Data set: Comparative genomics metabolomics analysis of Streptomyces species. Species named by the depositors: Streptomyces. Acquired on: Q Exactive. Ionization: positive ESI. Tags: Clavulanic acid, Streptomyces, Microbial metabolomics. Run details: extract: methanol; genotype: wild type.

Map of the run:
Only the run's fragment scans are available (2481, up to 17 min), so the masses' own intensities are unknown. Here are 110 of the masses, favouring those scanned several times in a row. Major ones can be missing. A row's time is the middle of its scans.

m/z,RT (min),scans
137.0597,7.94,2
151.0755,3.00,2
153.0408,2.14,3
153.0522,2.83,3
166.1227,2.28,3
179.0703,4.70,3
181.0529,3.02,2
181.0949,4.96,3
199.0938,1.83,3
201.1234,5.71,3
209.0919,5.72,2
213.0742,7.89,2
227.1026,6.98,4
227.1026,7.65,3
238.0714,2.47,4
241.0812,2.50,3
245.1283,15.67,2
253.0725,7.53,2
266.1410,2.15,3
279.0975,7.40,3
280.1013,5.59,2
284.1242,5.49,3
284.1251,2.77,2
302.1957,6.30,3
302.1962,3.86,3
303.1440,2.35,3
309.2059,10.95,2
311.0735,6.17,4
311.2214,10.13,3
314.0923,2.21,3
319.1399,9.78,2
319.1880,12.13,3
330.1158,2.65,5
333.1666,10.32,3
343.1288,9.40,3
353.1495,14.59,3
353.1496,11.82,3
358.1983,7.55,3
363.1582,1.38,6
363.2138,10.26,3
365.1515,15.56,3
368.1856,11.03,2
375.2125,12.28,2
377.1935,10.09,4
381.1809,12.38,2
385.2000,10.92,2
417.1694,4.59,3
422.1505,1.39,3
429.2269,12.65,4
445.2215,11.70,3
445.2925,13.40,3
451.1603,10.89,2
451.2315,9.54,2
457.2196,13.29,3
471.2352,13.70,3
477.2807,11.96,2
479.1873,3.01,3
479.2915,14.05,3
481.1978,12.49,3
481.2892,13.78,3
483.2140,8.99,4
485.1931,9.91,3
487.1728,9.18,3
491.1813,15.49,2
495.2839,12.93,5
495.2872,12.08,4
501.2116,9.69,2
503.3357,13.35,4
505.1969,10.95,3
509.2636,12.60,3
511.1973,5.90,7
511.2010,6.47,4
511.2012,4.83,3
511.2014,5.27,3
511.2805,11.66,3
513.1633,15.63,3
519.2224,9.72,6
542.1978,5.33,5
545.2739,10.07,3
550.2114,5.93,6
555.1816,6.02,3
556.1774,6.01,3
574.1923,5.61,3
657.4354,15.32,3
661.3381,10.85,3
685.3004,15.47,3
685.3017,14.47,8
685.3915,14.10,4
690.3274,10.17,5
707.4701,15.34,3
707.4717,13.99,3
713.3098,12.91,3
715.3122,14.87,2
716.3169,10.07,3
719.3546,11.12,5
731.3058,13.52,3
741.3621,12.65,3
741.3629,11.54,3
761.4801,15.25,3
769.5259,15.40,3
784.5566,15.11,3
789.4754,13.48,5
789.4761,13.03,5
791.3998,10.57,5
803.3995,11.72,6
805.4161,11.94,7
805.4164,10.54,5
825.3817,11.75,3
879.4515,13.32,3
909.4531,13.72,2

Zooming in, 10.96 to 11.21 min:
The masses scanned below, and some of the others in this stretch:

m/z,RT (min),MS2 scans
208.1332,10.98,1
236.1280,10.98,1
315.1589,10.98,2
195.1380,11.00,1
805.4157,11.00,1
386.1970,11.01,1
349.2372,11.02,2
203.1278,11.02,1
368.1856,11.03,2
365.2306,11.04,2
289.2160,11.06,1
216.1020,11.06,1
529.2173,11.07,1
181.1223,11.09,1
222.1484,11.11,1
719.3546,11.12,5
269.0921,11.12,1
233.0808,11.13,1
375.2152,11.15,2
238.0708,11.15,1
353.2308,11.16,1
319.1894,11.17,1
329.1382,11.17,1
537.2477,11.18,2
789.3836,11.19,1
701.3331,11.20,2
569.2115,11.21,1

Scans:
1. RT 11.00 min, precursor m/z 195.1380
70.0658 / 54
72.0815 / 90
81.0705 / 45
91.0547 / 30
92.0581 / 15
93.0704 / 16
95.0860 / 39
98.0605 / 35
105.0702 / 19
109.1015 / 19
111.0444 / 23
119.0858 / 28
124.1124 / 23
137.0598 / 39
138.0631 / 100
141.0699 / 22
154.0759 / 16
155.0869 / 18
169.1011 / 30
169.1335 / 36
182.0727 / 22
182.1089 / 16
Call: Fragments with one fitting formula: 124.1124 C8H14N+, 119.0858 C9H11+, 111.0444 C6H7O2+, 95.0860 C7H11+, 91.0547 C7H7+.

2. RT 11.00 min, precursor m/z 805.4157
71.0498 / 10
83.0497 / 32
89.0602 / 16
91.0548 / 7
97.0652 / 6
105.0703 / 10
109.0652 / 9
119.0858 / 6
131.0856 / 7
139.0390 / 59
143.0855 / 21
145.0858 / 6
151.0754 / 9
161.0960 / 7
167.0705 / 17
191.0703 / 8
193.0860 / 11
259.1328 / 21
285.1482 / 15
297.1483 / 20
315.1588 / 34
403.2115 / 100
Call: Assigned product ions: 403.2115 C23H31O6+, 315.1588 C19H23O4+, 139.0390 C7H7O3+. Tentative composition C46H61O12+.

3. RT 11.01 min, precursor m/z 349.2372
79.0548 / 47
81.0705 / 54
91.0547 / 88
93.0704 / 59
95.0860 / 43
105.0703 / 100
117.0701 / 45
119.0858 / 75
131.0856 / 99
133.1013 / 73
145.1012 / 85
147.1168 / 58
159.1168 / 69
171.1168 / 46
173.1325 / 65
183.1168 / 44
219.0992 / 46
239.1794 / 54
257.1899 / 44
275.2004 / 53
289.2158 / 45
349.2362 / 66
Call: Assigned ions: 131.0856 C10H11+, 105.0703 C8H9+. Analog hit: FA 20:4;O | [M+H-H2O]+ | delta +46.0055 | +CH2O2. Ion formula C21H33O4+. The scaffold is a hypothesis.

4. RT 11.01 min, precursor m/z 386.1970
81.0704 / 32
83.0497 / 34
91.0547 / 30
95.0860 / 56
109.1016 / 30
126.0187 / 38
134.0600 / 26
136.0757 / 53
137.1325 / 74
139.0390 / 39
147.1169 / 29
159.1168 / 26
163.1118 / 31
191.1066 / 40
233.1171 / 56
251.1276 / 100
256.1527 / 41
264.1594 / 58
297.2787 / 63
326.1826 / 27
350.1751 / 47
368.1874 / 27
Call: Mass differences fit H2O to 368.1874. Tentative composition C22H28NO5+. This ion alone may not settle the call.

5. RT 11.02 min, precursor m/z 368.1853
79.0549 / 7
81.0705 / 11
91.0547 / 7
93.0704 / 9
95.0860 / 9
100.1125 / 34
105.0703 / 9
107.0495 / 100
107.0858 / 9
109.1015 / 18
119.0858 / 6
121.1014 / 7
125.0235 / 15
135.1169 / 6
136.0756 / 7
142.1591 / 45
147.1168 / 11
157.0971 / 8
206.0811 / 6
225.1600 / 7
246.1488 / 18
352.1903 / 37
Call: C22H26NO4+; most likely C22H25NO4 as [M+H]+. No structure assigned.

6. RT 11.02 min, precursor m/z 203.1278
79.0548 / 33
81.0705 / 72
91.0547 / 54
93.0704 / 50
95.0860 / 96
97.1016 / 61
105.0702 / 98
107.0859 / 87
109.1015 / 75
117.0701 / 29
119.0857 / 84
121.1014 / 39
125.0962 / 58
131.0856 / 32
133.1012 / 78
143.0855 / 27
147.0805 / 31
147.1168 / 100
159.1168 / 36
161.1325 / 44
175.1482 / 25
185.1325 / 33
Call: C10H19O4+; most likely C10H18O4 as [M+H]+. No structure assigned.

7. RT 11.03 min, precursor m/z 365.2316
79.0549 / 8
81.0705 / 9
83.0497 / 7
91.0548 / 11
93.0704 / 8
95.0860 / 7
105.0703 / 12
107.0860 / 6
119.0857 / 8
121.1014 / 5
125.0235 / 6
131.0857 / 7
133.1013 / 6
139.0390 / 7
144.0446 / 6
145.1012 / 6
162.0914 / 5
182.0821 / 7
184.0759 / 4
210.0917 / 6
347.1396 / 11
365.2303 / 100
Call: Fragments with one fitting formula: 119.0857 C9H11+, 105.0703 C8H9+, 95.0860 C7H11+, 93.0704 C7H9+, 91.0548 C7H7+.

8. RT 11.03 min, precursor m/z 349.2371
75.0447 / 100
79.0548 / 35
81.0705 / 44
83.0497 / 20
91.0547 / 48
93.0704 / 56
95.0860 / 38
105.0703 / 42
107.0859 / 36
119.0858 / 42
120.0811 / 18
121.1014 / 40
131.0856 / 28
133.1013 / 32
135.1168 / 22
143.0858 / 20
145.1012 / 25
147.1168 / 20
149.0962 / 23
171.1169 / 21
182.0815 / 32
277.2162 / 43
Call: Fragments with one fitting formula: 119.0858 C9H11+, 105.0703 C8H9+, 93.0704 C7H9+, 91.0547 C7H7+, 81.0705 C6H9+.

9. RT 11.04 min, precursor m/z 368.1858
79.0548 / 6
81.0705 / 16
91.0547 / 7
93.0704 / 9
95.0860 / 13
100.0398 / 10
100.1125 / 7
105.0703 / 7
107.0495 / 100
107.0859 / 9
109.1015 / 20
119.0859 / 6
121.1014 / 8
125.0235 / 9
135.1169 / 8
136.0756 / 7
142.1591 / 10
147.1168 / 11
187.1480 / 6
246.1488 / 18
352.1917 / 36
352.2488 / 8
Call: C22H26NO4+; most likely C22H25NO4 as [M+H]+. No structure assigned.

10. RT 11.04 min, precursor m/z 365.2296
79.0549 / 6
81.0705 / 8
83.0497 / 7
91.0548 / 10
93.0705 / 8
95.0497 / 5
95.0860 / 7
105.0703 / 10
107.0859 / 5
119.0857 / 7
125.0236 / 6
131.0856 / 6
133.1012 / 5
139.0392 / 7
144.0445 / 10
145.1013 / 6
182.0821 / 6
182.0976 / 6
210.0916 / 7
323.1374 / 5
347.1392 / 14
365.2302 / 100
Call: Fragments with one fitting formula: 119.0857 C9H11+, 105.0703 C8H9+, 93.0705 C7H9+, 91.0548 C7H7+, 81.0705 C6H9+.

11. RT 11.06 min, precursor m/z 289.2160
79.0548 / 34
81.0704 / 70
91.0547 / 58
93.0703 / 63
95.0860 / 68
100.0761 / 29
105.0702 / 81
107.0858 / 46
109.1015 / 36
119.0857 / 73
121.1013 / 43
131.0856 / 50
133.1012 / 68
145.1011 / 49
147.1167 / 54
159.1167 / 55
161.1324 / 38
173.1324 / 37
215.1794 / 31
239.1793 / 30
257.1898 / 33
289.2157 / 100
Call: Assigned ions: 119.0857 C9H11+, 105.0702 C8H9+. The ion is C19H29O2+.

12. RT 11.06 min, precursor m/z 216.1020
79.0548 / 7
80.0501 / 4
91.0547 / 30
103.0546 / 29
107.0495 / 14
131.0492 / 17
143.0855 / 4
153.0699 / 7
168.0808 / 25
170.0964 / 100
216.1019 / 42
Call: C13H13NO2, seen as [M+H]+. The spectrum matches 3-phenyl-2-pyrrolylpropanoic acid, O=C(O)C(Cc1ccccc1)n1cccc1 (MSI level 2). Belongs to Phenylpropanoids and polyketides > Phenylpropanoic acids.

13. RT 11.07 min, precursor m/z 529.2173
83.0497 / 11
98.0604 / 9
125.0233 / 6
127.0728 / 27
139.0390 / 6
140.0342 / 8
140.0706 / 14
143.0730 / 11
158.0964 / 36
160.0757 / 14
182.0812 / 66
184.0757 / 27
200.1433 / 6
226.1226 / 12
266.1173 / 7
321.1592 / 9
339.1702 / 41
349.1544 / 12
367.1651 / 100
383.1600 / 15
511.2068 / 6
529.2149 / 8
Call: Mass differences fit C6H10O4 to 383.1600, C6H10O5 to 367.1651, C6H12O6 to 349.1544. Fragments with one fitting formula: 160.0757 C10H10NO+, 158.0964 C11H12N+, 140.0706 C7H10NO2+, 98.0604 C5H8NO+, 83.0497 C5H7O+. Candidate ion formulas, none certain: C27H33N2O9+, score 0.48.

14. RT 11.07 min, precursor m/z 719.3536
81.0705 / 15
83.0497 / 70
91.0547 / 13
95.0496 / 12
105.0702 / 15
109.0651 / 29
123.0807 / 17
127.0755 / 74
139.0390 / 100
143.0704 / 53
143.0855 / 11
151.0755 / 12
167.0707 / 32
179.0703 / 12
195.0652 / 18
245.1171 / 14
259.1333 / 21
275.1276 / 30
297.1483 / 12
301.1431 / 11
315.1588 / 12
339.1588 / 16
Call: Fragments with one fitting formula: 167.0707 C9H11O3+, 143.0704 C7H11O3+, 139.0390 C7H7O3+, 127.0755 C7H11O2+, 83.0497 C5H7O+. Candidate ion formulas, none certain: C40H51N2O10+, score 0.22.

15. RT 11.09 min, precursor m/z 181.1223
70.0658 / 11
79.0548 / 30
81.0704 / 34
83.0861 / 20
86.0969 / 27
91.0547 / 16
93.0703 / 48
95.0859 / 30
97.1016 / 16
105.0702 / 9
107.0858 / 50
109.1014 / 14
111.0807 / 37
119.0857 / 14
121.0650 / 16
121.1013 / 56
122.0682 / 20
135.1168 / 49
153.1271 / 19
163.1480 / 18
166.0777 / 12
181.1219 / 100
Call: Mass differences fit CO to 153.1271, CH2O2 to 135.1168, C2H4O2 to 121.1013. Fragments with one fitting formula: 135.1168 C10H15+, 121.1013 C9H13+, 111.0807 C7H11O+, 107.0858 C8H11+, 93.0703 C7H9+.

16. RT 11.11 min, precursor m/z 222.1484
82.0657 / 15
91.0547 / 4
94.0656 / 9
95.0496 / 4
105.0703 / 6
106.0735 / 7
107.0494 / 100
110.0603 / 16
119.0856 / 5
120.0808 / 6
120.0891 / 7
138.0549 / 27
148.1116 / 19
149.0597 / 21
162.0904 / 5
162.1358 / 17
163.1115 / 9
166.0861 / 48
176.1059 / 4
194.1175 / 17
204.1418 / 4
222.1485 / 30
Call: Mass differences fit C2H4 to 194.1175, C4H8 to 166.0861. Tentative composition C13H20NO2+.

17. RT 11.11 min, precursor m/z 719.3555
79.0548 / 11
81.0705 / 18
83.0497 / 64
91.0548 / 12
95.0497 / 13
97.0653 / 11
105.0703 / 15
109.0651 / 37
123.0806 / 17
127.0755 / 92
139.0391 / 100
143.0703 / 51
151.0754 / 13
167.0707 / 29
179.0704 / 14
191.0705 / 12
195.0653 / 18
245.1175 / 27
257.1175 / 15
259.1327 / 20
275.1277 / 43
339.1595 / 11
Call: Fragments with one fitting formula: 143.0703 C7H11O3+, 139.0391 C7H7O3+, 127.0755 C7H11O2+, 109.0651 C7H9O+, 83.0497 C5H7O+. Candidate ion formulas, none certain: C38H56O11P+, score 0.23.

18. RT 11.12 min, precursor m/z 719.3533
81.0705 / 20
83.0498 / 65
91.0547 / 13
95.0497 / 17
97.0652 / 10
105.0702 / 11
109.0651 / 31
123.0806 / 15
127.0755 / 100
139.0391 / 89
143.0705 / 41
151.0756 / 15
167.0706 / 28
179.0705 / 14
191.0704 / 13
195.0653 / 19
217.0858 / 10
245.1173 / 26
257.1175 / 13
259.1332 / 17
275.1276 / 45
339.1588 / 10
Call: Fragments with one fitting formula: 143.0705 C7H11O3+, 139.0391 C7H7O3+, 127.0755 C7H11O2+, 109.0651 C7H9O+, 83.0498 C5H7O+. Candidate ion formulas, none certain: C40H51N2O10+, score 0.16.

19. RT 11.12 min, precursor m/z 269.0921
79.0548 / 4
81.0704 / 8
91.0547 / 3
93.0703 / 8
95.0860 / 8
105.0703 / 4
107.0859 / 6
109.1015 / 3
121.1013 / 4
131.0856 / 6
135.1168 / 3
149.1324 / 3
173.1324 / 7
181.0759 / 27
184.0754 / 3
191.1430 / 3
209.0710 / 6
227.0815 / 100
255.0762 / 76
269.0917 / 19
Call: C15H13N2O3+; most likely C15H12N2O3 as [M+H]+. No structure assigned. Class: Harmala alkaloids.
Possible structures for C15H12N2O3 [M+H]+ (probability):
  COC(=O)c1cc2c([nH]c3ccccc32)c(C(C)=O)n1 0.25
  COC(=O)c1cc2c([nH]c3ccccc32)c(C=CO)n1 (in silico) 0.05
  COC(=O)c1nc(C=O)c2[nH]c3ccccc3c2c1C 0.05
  none of these 0.65

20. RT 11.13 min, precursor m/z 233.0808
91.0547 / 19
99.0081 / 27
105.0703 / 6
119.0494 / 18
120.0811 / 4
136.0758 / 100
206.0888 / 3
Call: The ion is C13H13O4+. This scan alone may not settle the call. Some main peaks are unassigned, so the spectrum may be mixed.

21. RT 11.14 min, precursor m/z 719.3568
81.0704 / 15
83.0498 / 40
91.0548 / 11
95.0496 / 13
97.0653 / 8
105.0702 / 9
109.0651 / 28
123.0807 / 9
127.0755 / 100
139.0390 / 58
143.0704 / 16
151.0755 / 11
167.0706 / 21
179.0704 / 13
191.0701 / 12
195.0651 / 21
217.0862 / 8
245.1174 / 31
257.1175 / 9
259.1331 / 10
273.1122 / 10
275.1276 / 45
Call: Fragments with one fitting formula: 167.0706 C9H11O3+, 139.0390 C7H7O3+, 127.0755 C7H11O2+, 109.0651 C7H9O+, 83.0498 C5H7O+. Candidate ion formulas, none certain: C45H51O8+, score 0.13.

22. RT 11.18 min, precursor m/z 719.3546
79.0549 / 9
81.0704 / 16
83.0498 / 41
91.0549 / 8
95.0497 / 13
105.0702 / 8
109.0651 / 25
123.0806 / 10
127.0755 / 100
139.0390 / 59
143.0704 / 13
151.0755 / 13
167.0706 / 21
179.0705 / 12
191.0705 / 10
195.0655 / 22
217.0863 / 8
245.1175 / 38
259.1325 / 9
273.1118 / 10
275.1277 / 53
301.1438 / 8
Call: Fragments with one fitting formula: 167.0706 C9H11O3+, 139.0390 C7H7O3+, 127.0755 C7H11O2+, 109.0651 C7H9O+, 83.0498 C5H7O+. Candidate ion formulas, none certain: C40H51N2O10+, score 0.11; C43H52NaO8+, score 0.11.

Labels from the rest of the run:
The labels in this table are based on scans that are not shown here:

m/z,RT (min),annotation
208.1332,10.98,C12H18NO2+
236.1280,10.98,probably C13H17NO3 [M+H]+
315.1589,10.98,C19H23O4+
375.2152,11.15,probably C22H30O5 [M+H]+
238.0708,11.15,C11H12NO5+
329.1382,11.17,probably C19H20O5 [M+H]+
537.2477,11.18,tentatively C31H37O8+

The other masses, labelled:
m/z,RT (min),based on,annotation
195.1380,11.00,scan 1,unknown
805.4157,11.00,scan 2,tentatively C46H61O12+
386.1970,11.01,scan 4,tentatively C22H28NO5+
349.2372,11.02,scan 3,C21H33O4+
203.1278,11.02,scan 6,probably C10H18O4 [M+H]+
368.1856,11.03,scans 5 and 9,probably C22H25NO4 [M+H]+
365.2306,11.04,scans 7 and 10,unknown
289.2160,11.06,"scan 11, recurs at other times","C19H29O2+ (perhaps background, or a peak's tail)"
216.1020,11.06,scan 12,"putatively 3-phenyl-2-pyrrolylpropanoic acid, C13H13NO2 [M+H]+"
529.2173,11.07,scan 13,unknown
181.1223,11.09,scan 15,unknown
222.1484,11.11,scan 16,tentatively C13H20NO2+
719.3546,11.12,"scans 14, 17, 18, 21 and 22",unknown
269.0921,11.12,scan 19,probably C15H12N2O3 [M+H]+
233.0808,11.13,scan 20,probably C13H13O4+ (the spectrum may be mixed)
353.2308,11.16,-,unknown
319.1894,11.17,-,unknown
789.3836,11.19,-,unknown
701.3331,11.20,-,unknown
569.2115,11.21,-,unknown